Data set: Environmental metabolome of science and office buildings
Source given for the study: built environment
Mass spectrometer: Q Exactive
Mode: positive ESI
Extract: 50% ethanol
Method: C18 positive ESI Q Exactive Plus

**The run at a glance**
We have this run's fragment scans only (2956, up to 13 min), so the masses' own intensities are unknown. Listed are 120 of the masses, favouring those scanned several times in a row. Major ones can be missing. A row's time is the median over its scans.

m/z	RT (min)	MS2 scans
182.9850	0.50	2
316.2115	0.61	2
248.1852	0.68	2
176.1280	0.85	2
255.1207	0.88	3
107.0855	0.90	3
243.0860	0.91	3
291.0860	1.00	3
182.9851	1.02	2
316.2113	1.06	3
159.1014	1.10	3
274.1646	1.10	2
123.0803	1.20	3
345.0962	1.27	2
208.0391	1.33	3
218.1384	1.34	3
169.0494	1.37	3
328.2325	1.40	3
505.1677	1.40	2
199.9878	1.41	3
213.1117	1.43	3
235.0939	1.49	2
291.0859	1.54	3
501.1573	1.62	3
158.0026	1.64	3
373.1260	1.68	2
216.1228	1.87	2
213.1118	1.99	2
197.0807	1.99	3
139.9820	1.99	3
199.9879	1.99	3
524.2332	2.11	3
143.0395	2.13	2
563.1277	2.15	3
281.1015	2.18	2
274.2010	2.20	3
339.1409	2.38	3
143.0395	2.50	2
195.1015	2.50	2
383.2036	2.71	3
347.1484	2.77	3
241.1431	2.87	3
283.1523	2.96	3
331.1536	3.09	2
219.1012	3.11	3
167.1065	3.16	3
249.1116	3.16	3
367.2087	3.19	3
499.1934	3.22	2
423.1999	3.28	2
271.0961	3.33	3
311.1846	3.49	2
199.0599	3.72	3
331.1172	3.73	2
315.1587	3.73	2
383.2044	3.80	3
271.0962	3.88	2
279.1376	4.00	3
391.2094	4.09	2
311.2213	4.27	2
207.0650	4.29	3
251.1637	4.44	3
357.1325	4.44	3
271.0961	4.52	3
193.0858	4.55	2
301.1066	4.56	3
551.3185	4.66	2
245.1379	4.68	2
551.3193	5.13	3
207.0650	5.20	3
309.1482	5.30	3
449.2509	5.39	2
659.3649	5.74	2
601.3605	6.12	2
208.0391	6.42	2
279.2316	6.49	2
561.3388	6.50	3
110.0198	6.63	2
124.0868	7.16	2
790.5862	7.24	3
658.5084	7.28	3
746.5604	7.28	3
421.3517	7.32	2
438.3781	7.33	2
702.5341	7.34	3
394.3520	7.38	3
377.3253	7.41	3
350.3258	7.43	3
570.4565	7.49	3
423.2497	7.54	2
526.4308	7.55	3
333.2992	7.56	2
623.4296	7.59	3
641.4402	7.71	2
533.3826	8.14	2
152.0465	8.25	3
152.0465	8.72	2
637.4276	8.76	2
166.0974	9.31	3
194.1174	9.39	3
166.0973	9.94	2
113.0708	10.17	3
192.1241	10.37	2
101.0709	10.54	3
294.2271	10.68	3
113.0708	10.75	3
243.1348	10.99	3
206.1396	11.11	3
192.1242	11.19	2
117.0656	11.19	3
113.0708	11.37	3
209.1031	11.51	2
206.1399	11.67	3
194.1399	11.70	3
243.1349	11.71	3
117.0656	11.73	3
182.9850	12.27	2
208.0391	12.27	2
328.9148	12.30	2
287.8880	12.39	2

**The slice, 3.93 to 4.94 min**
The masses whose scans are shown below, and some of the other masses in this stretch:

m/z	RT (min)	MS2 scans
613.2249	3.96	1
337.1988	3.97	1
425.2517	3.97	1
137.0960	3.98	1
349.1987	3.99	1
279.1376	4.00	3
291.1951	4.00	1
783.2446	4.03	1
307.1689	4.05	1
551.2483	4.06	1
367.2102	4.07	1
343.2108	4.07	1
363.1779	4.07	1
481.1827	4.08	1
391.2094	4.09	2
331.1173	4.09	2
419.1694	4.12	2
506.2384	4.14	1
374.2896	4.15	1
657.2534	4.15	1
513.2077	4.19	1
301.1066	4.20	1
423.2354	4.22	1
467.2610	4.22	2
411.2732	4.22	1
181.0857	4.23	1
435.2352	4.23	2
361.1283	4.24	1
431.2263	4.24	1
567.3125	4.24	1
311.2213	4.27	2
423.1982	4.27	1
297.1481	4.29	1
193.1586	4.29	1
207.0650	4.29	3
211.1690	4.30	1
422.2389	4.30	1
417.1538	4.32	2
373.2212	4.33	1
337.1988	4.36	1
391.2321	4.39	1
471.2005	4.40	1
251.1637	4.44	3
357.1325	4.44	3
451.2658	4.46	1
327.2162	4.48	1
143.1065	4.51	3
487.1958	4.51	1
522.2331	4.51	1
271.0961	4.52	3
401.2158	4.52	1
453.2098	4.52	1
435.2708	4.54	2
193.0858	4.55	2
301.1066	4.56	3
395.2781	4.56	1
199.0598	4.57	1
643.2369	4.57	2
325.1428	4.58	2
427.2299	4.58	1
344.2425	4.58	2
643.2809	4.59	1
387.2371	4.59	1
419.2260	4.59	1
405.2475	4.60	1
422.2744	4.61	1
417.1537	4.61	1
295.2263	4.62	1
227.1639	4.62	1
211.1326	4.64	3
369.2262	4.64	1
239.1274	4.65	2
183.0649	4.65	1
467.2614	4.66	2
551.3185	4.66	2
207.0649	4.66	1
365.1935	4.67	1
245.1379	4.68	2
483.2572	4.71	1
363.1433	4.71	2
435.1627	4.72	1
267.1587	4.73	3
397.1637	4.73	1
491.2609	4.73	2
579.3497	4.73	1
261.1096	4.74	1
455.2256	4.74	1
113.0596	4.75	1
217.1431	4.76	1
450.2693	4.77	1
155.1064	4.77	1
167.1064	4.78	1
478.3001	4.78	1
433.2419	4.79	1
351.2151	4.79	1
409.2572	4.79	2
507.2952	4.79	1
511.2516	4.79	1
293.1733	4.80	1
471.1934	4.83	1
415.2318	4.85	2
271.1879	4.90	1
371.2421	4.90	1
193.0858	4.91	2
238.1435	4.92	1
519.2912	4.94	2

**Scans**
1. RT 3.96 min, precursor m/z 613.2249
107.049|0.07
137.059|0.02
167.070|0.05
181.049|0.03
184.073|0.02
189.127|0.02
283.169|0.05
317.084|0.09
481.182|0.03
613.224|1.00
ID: C30H38NaO12+; most likely C30H38O12 as [M+Na]+. No structure assigned.
Assigned peaks: 107.049: C7H7O+; 137.059: C8H9O2+; 167.070: C9H11O3+; 181.049: C9H9O4+; 189.127: C13H17O+; 283.169: C19H23O2+; 317.084: C11H18NaO9+; 481.182: C25H30NaO8+ loss of C5H8O4; 613.224: precursor

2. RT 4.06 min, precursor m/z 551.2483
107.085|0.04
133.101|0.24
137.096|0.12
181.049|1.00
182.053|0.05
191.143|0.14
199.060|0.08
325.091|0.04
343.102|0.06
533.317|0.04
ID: C28H39O11+; most likely C28H38O11 as [M+H]+. No structure assigned.
Possible structures for C28H38O11 [M+H]+ (probability): COc1cc(C(=O)OCC2OC(OC(C)C=CC3C(C)=CC(=O)CC3(C)C)C(O)C(O)C2O)cc(OC)c1O (in silico), p=22%; something else, p=78%
Assigned peaks: 133.101: C10H13+; 137.096: C9H13O+; 181.049: C9H9O4+; 191.143: C13H19O+; 199.060: C9H11O5+; 325.091: C15H17O8+; 343.102: C15H19O9+

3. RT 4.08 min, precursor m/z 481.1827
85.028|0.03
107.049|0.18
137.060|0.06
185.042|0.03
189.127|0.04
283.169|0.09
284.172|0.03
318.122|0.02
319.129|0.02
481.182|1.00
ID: C25H30NaO8+; most likely C25H30O8 as [M+Na]+. No structure assigned.
Assigned peaks: 85.028: C4H5O2+; 107.049: C7H7O+; 137.060: C8H9O2+; 185.042: C6H10NaO5+; 189.127: C13H17O+; 283.169: C19H23O2+ loss of C6H7NaO6; 318.122: C19H19NaO3+•; 319.129: C19H20NaO3+ loss of C6H10O5; 481.182: precursor

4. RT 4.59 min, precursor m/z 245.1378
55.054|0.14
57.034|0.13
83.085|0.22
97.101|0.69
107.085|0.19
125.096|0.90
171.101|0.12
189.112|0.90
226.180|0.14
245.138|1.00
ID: Level 3: related to the [M+H]+ ion of Diethyl 2-methyl-3-oxosuccinate, CCOC(=O)C(=O)C(C)C(=O)OCC, with +C3H6 (+42.0470 Da). Likely C12H20O5, observed as [M+H]+. The link is tentative.
Assigned peaks: 55.054: C4H7+ loss of C8H14O5; 57.034: C3H5O+ loss of C9H16O4; 83.085: C6H11+ loss of C6H10O5; 97.101: C7H13+ loss of C5H8O5; 107.085: C8H11+ loss of C4H10O5; 171.101: C9H15O3+ loss of C3H6O2; 189.112: C9H17O4+ loss of C3H4O; 245.138: precursor

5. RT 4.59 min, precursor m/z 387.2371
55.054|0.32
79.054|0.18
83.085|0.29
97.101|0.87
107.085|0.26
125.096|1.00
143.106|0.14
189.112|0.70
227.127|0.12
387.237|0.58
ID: Ion formula C20H35O7+; adduct and structure open.
Assigned peaks: 55.054: C4H7+; 79.054: C6H7+; 83.085: C6H11+; 97.101: C7H13+; 107.085: C8H11+; 143.106: C8H15O2+; 189.112: C9H17O4+ loss of C11H18O3; 227.127: C12H19O4+ loss of C8H16O3; 387.237: precursor

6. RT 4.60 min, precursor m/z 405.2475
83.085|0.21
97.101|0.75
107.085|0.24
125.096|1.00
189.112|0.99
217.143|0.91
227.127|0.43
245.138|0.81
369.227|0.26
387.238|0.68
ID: Tentative composition C20H37O8+.
Assigned peaks: 83.085: C6H11+; 97.101: C7H13+; 107.085: C8H11+; 189.112: C9H17O4+; 217.143: C11H21O4+ loss of C9H16O4; 227.127: C12H19O4+ loss of C8H18O4; 245.138: C12H21O5+ loss of C8H16O3; 369.227: C20H33O6+ loss of 2 H2O; 387.238: C20H35O7+ loss of H2O

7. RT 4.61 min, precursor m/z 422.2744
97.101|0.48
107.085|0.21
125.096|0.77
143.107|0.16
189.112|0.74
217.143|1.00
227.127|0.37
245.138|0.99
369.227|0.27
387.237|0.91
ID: Tentative composition C20H40NO8+.
Assigned peaks: 97.101: C7H13+; 107.085: C8H11+; 143.107: C8H15O2+; 189.112: C9H17O4+; 217.143: C11H21O4+; 227.127: C12H19O4+; 245.138: C12H21O5+ loss of C8H19NO3; 369.227: C20H33O6+ loss of 2 H2O + NH3; 387.237: C20H35O7+ loss of H2O + NH3

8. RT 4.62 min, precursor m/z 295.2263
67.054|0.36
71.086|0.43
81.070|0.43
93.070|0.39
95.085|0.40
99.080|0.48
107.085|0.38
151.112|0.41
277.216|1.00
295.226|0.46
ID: C18H31O3+; most likely C18H30O3 as [M+H]+. No structure assigned. Likely class: Fatty Acyls.
Assigned peaks: 67.054: C5H7+; 71.086: C5H11+; 81.070: C6H9+; 93.070: C7H9+; 95.085: C7H11+; 99.080: C6H11O+ loss of C12H20O2; 107.085: C8H11+ loss of C10H20O3; 151.112: C10H15O+ loss of C8H16O2; 277.216: C18H29O2+ loss of H2O; 295.226: precursor

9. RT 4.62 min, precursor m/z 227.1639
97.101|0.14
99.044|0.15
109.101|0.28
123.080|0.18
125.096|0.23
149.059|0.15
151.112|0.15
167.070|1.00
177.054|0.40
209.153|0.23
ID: C13H23O3+; most likely C13H22O3 as [M+H]+. No structure assigned.

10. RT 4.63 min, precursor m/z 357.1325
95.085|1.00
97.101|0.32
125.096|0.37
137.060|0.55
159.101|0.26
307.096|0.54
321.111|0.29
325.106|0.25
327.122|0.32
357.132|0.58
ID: Ion formula C20H21O6+; adduct and structure open.
Assigned peaks: 95.085: C7H11+; 97.101: C7H13+; 137.060: C8H9O2+; 159.101: C8H15O3+ loss of C12H6O3; 307.096: C19H15O4+; 321.111: C20H17O4+ loss of 2 H2O; 325.106: C19H17O5+ loss of CH4O; 327.122: C19H19O5+ loss of CH2O; 357.132: precursor

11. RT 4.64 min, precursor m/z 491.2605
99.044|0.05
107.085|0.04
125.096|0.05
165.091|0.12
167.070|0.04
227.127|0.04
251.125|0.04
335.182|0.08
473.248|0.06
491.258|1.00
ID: C25H40NaO8+; most likely C25H40O8 as [M+Na]+. No structure assigned.
Assigned peaks: 99.044: C5H7O2+; 107.085: C8H11+; 165.091: C10H13O2+; 167.070: C9H11O3+; 227.127: C12H19O4+; 251.125: C12H20NaO4+; 335.182: C17H28NaO5+ loss of C8H12O3; 491.258: precursor

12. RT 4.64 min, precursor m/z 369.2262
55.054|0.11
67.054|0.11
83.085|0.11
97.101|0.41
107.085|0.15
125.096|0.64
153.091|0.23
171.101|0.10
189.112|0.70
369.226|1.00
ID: Ion formula C20H33O6+; adduct and structure open.
Assigned peaks: 55.054: C4H7+; 67.054: C5H7+; 83.085: C6H11+; 97.101: C7H13+; 107.085: C8H11+; 153.091: C9H13O2+; 171.101: C9H15O3+ loss of C11H18O3; 189.112: C9H17O4+ loss of C11H16O2; 369.226: precursor

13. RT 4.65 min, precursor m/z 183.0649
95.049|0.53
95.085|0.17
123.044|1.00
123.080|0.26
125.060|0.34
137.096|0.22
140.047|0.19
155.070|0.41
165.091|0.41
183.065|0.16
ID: Likely Syringaldehyde, COc1cc(C=O)cc(OC)c1O or a close isomer (C9H10O4, [M+H]+).
Possible structures for C9H10O4 [M+H]+ (probability): Syringaldehyde, COc1cc(C=O)cc(OC)c1O, p=44%; something else, p=56%
Assigned peaks: 95.049: C6H7O+ loss of C3H4O3; 95.085: C7H11+ loss of C2O4; 123.044: C7H7O2+ loss of C2H4O2; 125.060: C7H9O2+ loss of C2H2O2; 140.047: C7H8O3+•; 155.070: C8H11O3+ loss of CO; 183.065: precursor

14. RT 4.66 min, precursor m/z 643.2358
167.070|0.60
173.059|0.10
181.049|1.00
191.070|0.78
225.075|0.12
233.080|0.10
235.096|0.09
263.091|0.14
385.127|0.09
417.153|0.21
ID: C33H39O13+; most likely C33H38O13 as [M+H]+. No structure assigned.
Assigned peaks: 167.070: C9H11O3+; 173.059: C11H9O2+; 181.049: C9H9O4+; 191.070: C11H11O3+; 225.075: C11H13O5+; 233.080: C13H13O4+; 235.096: C13H15O4+; 263.091: C14H15O5+; 385.127: C21H21O7+; 417.153: C22H25O8+

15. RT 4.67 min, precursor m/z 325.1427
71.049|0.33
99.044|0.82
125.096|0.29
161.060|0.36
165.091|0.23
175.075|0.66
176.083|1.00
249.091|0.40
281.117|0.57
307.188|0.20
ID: Ion formula C20H21O4+; adduct and structure open.
Assigned peaks: 71.049: C4H7O+; 99.044: C5H7O2+; 161.060: C10H9O2+ loss of C10H12O2; 165.091: C10H13O2+ loss of C10H8O2; 175.075: C11H11O2+ loss of C9H10O2; 176.083: C11H12O2+•; 249.091: C17H13O2+ loss of C3H8O2; 281.117: C18H17O3+ loss of C2H4O

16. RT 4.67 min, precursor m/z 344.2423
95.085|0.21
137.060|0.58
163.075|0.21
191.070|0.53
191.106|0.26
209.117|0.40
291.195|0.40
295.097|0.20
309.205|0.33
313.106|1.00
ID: C18H34NO5+; most likely C18H30O5 as [M+NH4]+. No structure assigned.
Assigned peaks: 95.085: C7H11+; 137.060: C8H9O2+; 163.075: C10H11O2+; 291.195: C18H27O3+ loss of 2 H2O + NH3; 309.205: C18H29O4+ loss of H2O + NH3

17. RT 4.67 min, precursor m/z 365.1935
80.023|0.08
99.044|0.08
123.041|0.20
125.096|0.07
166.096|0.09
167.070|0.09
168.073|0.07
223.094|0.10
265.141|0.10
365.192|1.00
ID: Tentative composition C18H30NaO6+. A better scan would help confirm this.
Assigned peaks: 99.044: C5H7O2+; 123.041: C5H8NaO2+; 167.070: C9H11O3+ loss of C9H19NaO3; 223.094: C10H16NaO4+ loss of C8H14O2; 265.141: C13H22NaO4+ loss of C5H8O2; 365.192: precursor

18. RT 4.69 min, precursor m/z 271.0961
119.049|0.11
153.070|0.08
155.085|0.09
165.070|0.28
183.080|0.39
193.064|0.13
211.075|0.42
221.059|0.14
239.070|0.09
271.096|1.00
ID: [M+H]+ of C16H14O4; a weak lead is COc1cc(C=Cc2ccc(O)c(C=O)c2)ccc1O or something close to it.
Possible structures for C16H14O4 [M+H]+ (probability): COc1cc(C=Cc2ccc(O)c(C=O)c2)ccc1O, p=12%; COc1cc(C=Cc2ccc(O)cc2)cc(C=O)c1O (in silico), p=5%; something else, p=83%
Assigned peaks: 119.049: C8H7O+ loss of C8H8O3; 153.070: C12H9+ loss of C4H6O4; 155.085: C12H11+ loss of C4H4O4; 165.070: C13H9+ loss of C3H6O4; 183.080: C13H11O+ loss of C3H4O3; 193.064: C14H9O+ loss of C2H6O3; 211.075: C14H11O2+ loss of C2H4O2; 221.059: C15H9O2+; 239.070: C15H11O3+ loss of CH4O; 271.096: precursor

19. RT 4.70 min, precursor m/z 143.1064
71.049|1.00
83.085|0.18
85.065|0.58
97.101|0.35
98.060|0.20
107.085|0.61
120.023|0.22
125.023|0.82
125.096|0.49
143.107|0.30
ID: Ion formula C8H15O2+; adduct and structure open.
Assigned peaks: 71.049: C4H7O+ loss of C4H8O; 83.085: C6H11+ loss of C2H4O2; 85.065: C5H9O+ loss of C3H6O; 97.101: C7H13+ loss of CH2O2; 107.085: C8H11+ loss of 2 H2O; 143.107: precursor

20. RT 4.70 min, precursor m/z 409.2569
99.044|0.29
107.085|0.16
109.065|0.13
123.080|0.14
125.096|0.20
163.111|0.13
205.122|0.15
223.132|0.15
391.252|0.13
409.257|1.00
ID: By mass alone: 163.111 C11H15O+, 109.065 C7H9O+, 107.085 C8H11+, 99.044 C5H7O2+. Tentative formulas, best first: C23H37O6+ 0.26.

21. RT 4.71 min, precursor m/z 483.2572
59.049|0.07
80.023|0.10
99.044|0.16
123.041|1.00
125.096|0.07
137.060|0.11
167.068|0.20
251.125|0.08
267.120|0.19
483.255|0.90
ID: Tentative composition C23H40NaO9+.
Assigned peaks: 59.049: C3H7O+; 99.044: C5H7O2+; 123.041: C5H8NaO2+; 137.060: C8H9O2+; 167.068: C7H12NaO3+; 251.125: C12H20NaO4+; 267.120: C12H20NaO5+; 483.255: precursor

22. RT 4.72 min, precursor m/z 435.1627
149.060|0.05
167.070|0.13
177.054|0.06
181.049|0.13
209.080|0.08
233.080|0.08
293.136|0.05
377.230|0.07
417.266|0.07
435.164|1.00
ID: Tentative formulas, best first: C20H28NaO9+ 0.09.

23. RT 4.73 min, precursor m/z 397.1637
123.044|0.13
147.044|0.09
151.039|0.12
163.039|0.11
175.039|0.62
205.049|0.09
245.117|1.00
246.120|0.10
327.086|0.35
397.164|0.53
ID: Tentative composition C23H25O6+.
Assigned peaks: 123.044: C7H7O2+; 147.044: C9H7O2+; 151.039: C8H7O3+; 163.039: C9H7O3+; 175.039: C10H7O3+; 205.049: C11H9O4+ loss of C12H16O2; 245.117: C15H17O3+ loss of C8H8O3; 327.086: C18H15O6+ loss of C5H10; 397.164: precursor

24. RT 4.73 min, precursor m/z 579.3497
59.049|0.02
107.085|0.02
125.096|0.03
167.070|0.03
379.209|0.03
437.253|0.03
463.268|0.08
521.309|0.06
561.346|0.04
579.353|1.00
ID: By mass alone: 167.070 C9H11O3+, 107.085 C8H11+, 59.049 C3H7O+.

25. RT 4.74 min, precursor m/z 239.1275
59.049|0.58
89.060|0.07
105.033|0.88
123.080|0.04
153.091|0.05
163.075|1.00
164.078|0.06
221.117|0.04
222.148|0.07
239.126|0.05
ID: C13H19O4+; most likely C13H18O4 as [M+H]+. No structure assigned.
Possible structures for C13H18O4 [M+H]+ (probability): 1-(2-hydroxypropoxy)propan-2-yl benzoate, CC(O)COCC(C)OC(=O)c1ccccc1, p=10%; something else, p=90%
Assigned peaks: 59.049: C3H7O+ loss of C10H12O3; 89.060: C4H9O2+ loss of C9H10O2; 105.033: C7H5O+ loss of C6H14O3; 153.091: C9H13O2+ loss of C4H6O2; 163.075: C10H11O2+ loss of C3H8O2; 221.117: C13H17O3+ loss of H2O; 239.126: precursor

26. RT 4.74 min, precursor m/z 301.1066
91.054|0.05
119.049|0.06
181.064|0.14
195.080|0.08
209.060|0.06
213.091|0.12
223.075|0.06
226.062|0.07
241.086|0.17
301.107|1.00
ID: C17H17O5+; most likely C17H16O5 as [M+H]+. No structure assigned.
Assigned peaks: 91.054: C7H7+; 119.049: C8H7O+ loss of C9H10O4; 181.064: C13H9O+ loss of C4H8O4; 195.080: C14H11O+ loss of C3H6O4; 209.060: C14H9O2+ loss of C3H8O3; 213.091: C14H13O2+ loss of C3H4O3; 223.075: C15H11O2+ loss of C2H6O3; 226.062: C14H10O3+•; 241.086: C15H13O3+ loss of C2H4O2; 301.107: precursor

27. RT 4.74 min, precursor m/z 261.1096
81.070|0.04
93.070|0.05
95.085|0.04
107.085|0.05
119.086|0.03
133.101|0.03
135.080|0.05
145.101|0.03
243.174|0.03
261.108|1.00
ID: C13H18NaO4+; most likely C13H18O4 as [M+Na]+. No structure assigned. A better scan would help confirm this.
Assigned peaks: 81.070: C6H9+ loss of C7H9NaO4; 93.070: C7H9+ loss of C6H9NaO4; 95.085: C7H11+ loss of C6H7NaO4; 107.085: C8H11+ loss of C5H7NaO4; 119.086: C9H11+ loss of C4H7NaO4; 133.101: C10H13+ loss of C3H5NaO4; 135.080: C9H11O+ loss of C4H7NaO3; 145.101: C11H13+ loss of C2H5NaO4; 261.108: precursor

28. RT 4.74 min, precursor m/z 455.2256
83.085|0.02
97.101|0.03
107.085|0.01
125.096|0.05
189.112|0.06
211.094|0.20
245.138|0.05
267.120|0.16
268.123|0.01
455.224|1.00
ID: Tentative composition C21H36NaO9+.
Assigned peaks: 83.085: C6H11+; 97.101: C7H13+; 107.085: C8H11+; 189.112: C9H17O4+; 211.094: C9H16NaO4+; 245.138: C12H21O5+; 267.120: C12H20NaO5+ loss of C9H16O4; 455.224: precursor

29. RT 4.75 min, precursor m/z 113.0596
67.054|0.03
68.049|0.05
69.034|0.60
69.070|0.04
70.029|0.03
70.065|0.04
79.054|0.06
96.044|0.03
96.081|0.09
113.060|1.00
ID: Tentatively (Hydroxyethyl)methacrylate, C=C(C)C(=O)OCCO (C6H10O3, [M+H-H2O]+).
Possible structures for C6H10O3 [M+H-H2O]+ (probability): (Hydroxyethyl)methacrylate, C=C(C)C(=O)OCCO, p=66%; something else, p=34%
Assigned peaks: 67.054: C5H7+ loss of CH2O2; 69.034: C4H5O+ loss of C2H4O; 69.070: C5H9+ loss of CO2; 113.060: precursor

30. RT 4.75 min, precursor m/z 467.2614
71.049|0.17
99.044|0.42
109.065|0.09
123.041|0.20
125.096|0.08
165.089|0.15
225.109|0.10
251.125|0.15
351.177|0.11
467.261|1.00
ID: Tentative composition C23H40NaO8+. This ion alone may not settle the call.
Assigned peaks: 71.049: C4H7O+; 99.044: C5H7O2+; 109.065: C7H9O+; 123.041: C5H8NaO2+; 165.089: C8H14NaO2+; 225.109: C10H18NaO4+; 251.125: C12H20NaO4+; 351.177: C17H28NaO6+ loss of C6H12O2; 467.261: precursor

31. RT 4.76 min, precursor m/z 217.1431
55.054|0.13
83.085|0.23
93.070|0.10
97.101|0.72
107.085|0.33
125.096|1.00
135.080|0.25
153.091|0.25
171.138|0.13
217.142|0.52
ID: Tentatively azelaic acid monoethyl ester, CCOC(=O)CCCCCCCC(=O)O (C11H20O4, [M+H]+).
Possible structures for C11H20O4 [M+H]+ (probability): azelaic acid monoethyl ester, CCOC(=O)CCCCCCCC(=O)O, p=54%; Undecanedioic acid, O=C(O)CCCCCCCCCC(=O)O, p=3%; something else, p=43%
Assigned peaks: 55.054: C4H7+ loss of C7H14O4; 83.085: C6H11+ loss of C5H10O4; 93.070: C7H9+; 97.101: C7H13+ loss of C4H8O4; 107.085: C8H11+; 135.080: C9H11O+; 153.091: C9H13O2+; 171.138: C10H19O2+ loss of CH2O2; 217.142: precursor

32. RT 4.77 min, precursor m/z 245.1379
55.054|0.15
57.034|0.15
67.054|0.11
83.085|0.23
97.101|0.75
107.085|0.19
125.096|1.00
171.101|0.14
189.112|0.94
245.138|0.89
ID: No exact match. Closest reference: Diethyl 2-methyl-3-oxosuccinate, CCOC(=O)C(=O)C(C)C(=O)OCC ([M+H]+ 203.0914), shifted by +42.0470 (+C3H6). That gives C12H20O5 ([M+H]+). The formula is firmer than the structure.
Assigned peaks: 55.054: C4H7+ loss of C8H14O5; 57.034: C3H5O+ loss of C9H16O4; 67.054: C5H7+ loss of C7H14O5; 83.085: C6H11+ loss of C6H10O5; 97.101: C7H13+ loss of C5H8O5; 107.085: C8H11+ loss of C4H10O5; 171.101: C9H15O3+ loss of C3H6O2; 189.112: C9H17O4+ loss of C3H4O; 245.138: precursor

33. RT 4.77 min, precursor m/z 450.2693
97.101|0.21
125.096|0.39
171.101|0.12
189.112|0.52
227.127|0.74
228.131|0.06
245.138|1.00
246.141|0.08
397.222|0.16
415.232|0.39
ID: Tentative composition C21H40NO9+.
Assigned peaks: 97.101: C7H13+; 171.101: C9H15O3+; 189.112: C9H17O4+; 227.127: C12H19O4+; 245.138: C12H21O5+; 397.222: C21H33O7+ loss of 2 H2O + NH3; 415.232: C21H35O8+ loss of H2O + NH3

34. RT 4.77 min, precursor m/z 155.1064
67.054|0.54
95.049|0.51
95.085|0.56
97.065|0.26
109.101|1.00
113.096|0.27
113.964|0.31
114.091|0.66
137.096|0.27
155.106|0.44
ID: C9H15O2+; most likely C9H14O2 as [M+H]+. No structure assigned.
Possible structures for C9H14O2 [M+H]+ (probability): 5-pent-1-enyloxolan-2-one, CCCC=CC1CCC(=O)O1, p=20%; something else, p=80%
Assigned peaks: 67.054: C5H7+ loss of C4H8O2; 95.049: C6H7O+ loss of C3H8O; 95.085: C7H11+ loss of C2H4O2; 97.065: C6H9O+ loss of C3H6O; 109.101: C8H13+ loss of CH2O2; 113.096: C7H13O+ loss of C2H2O; 137.096: C9H13O+ loss of H2O; 155.106: precursor

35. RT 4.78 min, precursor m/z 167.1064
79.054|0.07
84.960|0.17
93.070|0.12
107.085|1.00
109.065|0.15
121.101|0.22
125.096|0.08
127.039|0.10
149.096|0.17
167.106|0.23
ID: Ion formula C10H15O2+; adduct and structure open.
Assigned peaks: 79.054: C6H7+ loss of C4H8O2; 93.070: C7H9+ loss of C3H6O2; 107.085: C8H11+ loss of C2H4O2; 109.065: C7H9O+ loss of C3H6O; 149.096: C10H13O+ loss of H2O; 167.106: precursor

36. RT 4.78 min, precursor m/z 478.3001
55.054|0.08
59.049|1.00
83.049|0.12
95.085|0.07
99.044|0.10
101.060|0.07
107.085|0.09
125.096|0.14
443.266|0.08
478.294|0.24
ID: C23H44NO9+; most likely C23H40O9 as [M+NH4]+. No structure assigned.
Assigned peaks: 55.054: C4H7+; 59.049: C3H7O+; 83.049: C5H7O+; 95.085: C7H11+; 99.044: C5H7O2+; 101.060: C5H9O2+; 107.085: C8H11+

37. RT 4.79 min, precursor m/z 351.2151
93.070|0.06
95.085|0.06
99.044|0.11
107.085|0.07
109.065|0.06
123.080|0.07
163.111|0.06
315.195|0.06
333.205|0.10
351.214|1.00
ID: Mass differences fit H2O to 333.205, 2 H2O to 315.195. Tentative formulas, best first: C20H31O5+ 0.89. Assuming C20H31O5+: assigned product ions: 333.205 C20H29O4+, 315.195 C20H27O3+, 163.111 C11H15O+, 109.065 C7H9O+, 107.085 C8H11+, 99.044 C5H7O2+, 95.085 C7H11+, 93.070 C7H9+.

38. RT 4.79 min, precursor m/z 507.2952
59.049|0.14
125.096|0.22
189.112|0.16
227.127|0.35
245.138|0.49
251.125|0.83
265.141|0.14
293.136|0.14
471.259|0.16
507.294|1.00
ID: By mass alone: 59.049 C3H7O+.

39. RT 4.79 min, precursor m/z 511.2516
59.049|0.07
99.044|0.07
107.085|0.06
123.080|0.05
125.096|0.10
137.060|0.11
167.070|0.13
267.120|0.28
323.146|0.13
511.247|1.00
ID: By mass alone: 167.070 C9H11O3+, 137.060 C8H9O2+, 107.085 C8H11+, 99.044 C5H7O2+, 59.049 C3H7O+. Tentative formulas, best first: C24H40NaO10+ 0.10.

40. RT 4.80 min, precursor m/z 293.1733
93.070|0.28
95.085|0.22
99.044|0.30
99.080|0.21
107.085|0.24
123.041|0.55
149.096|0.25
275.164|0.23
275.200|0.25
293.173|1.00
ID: By mass alone: 149.096 C10H13O+, 107.085 C8H11+, 99.080 C6H11O+, 99.044 C5H7O2+, 95.085 C7H11+, 93.070 C7H9+.

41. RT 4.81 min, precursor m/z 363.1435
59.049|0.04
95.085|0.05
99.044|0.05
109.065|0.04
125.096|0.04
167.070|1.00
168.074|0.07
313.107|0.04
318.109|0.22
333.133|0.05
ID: Ion formula C19H23O7+; adduct and structure open.
Assigned peaks: 59.049: C3H7O+; 95.085: C7H11+; 99.044: C5H7O2+; 109.065: C7H9O+; 167.070: C9H11O3+ loss of C10H12O4; 313.107: C18H17O5+; 318.109: C17H18O6+•; 333.133: C18H21O6+ loss of CH2O

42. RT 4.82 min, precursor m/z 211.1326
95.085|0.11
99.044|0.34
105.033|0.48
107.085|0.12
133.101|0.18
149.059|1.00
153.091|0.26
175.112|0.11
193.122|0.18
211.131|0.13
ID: Ion formula C12H19O3+; adduct and structure open.
Assigned peaks: 95.085: C7H11+ loss of C5H8O3; 99.044: C5H7O2+ loss of C7H12O; 105.033: C7H5O+; 107.085: C8H11+ loss of C4H8O3; 133.101: C10H13+ loss of C2H6O3; 149.059: C9H9O2+; 153.091: C9H13O2+ loss of C3H6O; 175.112: C12H15O+ loss of 2 H2O; 193.122: C12H17O2+ loss of H2O; 211.131: precursor

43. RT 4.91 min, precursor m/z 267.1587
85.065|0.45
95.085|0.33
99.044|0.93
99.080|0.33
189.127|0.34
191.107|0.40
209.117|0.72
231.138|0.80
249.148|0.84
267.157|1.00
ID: Ion formula C15H23O4+; adduct and structure open.
Assigned peaks: 85.065: C5H9O+ loss of C10H14O3; 95.085: C7H11+ loss of C8H12O4; 99.044: C5H7O2+ loss of C10H16O2; 99.080: C6H11O+ loss of C9H12O3; 189.127: C13H17O+ loss of C2H6O3; 191.107: C12H15O2+ loss of C3H8O2; 209.117: C12H17O3+ loss of C3H6O; 231.138: C15H19O2+ loss of 2 H2O; 249.148: C15H21O3+ loss of H2O; 267.157: precursor

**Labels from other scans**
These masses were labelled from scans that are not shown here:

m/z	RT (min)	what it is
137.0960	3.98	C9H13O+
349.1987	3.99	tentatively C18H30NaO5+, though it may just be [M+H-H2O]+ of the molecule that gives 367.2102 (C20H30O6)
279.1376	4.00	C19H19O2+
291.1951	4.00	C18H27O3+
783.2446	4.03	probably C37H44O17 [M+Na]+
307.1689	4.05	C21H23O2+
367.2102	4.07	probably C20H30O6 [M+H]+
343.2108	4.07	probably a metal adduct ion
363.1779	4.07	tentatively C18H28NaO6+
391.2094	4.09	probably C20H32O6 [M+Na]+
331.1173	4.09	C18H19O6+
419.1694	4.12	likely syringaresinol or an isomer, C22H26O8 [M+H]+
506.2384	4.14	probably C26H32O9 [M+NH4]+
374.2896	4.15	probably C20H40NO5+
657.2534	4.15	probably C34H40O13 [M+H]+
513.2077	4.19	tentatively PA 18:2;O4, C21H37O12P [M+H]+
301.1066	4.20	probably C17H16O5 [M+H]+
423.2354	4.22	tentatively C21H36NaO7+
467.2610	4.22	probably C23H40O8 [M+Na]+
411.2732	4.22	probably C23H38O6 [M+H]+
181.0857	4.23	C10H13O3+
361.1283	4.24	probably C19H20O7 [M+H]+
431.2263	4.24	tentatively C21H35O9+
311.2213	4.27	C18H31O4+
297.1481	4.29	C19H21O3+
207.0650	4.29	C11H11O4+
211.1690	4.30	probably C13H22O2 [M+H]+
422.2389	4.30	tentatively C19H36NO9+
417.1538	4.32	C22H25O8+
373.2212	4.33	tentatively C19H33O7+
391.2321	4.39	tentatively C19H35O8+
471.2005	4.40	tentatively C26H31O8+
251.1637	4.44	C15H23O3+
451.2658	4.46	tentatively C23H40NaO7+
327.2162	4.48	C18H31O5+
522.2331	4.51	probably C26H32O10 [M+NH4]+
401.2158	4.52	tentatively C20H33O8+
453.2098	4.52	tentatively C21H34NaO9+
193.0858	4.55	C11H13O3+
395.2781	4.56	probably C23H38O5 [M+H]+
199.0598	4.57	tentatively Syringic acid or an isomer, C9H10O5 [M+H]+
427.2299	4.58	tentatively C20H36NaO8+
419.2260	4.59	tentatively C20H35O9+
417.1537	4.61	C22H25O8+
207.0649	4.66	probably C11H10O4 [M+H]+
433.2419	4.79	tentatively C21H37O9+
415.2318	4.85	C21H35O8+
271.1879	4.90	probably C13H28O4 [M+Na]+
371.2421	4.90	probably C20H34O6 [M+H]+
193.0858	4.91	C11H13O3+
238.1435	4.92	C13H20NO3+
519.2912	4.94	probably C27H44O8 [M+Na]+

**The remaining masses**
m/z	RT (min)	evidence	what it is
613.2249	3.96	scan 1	probably C30H38O12 [M+Na]+
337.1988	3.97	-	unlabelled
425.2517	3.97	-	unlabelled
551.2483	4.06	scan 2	probably C28H38O11 [M+H]+
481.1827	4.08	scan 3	probably C25H30O8 [M+Na]+
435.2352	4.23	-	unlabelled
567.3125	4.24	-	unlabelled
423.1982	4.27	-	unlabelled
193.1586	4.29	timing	probably [M+H-H2O]+ of the molecule that gives 211.1690 (C13H22O2)
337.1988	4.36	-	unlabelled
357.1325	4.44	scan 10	C20H21O6+
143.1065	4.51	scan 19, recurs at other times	C8H15O2+ (perhaps background, or a peak's tail)
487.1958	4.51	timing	probably [M+H-H2O]+ of the molecule that gives 522.2331 (C26H32O10)
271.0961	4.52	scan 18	tentatively COc1cc(C=Cc2ccc(O)c(C=O)c2)ccc1O or an isomer, C16H14O4 [M+H]+
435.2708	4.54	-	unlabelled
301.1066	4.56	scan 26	probably C17H16O5 [M+H]+
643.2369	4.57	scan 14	probably C33H38O13 [M+H]+
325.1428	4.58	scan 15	C20H21O4+
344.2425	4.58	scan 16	probably C18H30O5 [M+NH4]+
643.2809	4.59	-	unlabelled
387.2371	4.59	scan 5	C20H35O7+
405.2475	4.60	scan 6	tentatively C20H37O8+
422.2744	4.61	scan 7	tentatively C20H40NO8+
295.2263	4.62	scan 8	probably C18H30O3 [M+H]+
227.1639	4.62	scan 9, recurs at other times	probably C13H22O3 [M+H]+ (perhaps background, or a peak's tail)
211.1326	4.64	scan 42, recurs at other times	C12H19O3+ (perhaps background, or a peak's tail)
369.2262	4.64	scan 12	C20H33O6+
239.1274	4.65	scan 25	probably C13H18O4 [M+H]+
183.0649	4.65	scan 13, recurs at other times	likely Syringaldehyde or an isomer, C9H10O4 [M+H]+ (perhaps background, or a peak's tail)
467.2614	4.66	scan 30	tentatively C23H40NaO8+
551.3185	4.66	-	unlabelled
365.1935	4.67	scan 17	tentatively C18H30NaO6+
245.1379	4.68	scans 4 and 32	probably C12H20O5 [M+H]+
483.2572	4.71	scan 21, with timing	probably [M+Na]+ of the molecule that gives 478.3001 (C23H40O9)
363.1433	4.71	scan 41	C19H23O7+
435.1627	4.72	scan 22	unlabelled
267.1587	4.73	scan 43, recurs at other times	C15H23O4+ (perhaps background, or a peak's tail)
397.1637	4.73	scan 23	tentatively C23H25O6+
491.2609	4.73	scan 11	probably C25H40O8 [M+Na]+
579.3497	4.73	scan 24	unlabelled
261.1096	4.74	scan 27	probably C13H18O4 [M+Na]+
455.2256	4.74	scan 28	tentatively C21H36NaO9+
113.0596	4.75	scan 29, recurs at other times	tentatively (Hydroxyethyl)methacrylate, C6H10O3 [M+H-H2O]+, usually a lab contaminant (perhaps background, or a peak's tail)
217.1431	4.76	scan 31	tentatively azelaic acid monoethyl ester, C11H20O4 [M+H]+
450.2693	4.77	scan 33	tentatively C21H40NO9+
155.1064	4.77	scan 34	probably C9H14O2 [M+H]+
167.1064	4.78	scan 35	C10H15O2+
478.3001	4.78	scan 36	probably C23H40O9 [M+NH4]+
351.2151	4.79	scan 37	unlabelled
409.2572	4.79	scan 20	unlabelled
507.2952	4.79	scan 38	unlabelled
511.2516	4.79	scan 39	unlabelled
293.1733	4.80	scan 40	unlabelled
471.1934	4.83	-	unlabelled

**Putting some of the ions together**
- At 4.30 min, 2 masses probably come from one molecule, C13H22O2: 211.1690 [M+H]+ and 193.1586 [M+H-H2O]+.
- At 4.51 min, 2 masses probably come from one molecule, C26H32O10: 522.2331 [M+NH4]+ and 487.1958 [M+H-H2O]+.
- At 4.78 min, 2 masses probably come from one molecule, C23H40O9: 478.3001 [M+NH4]+ and 483.2572 [M+Na]+.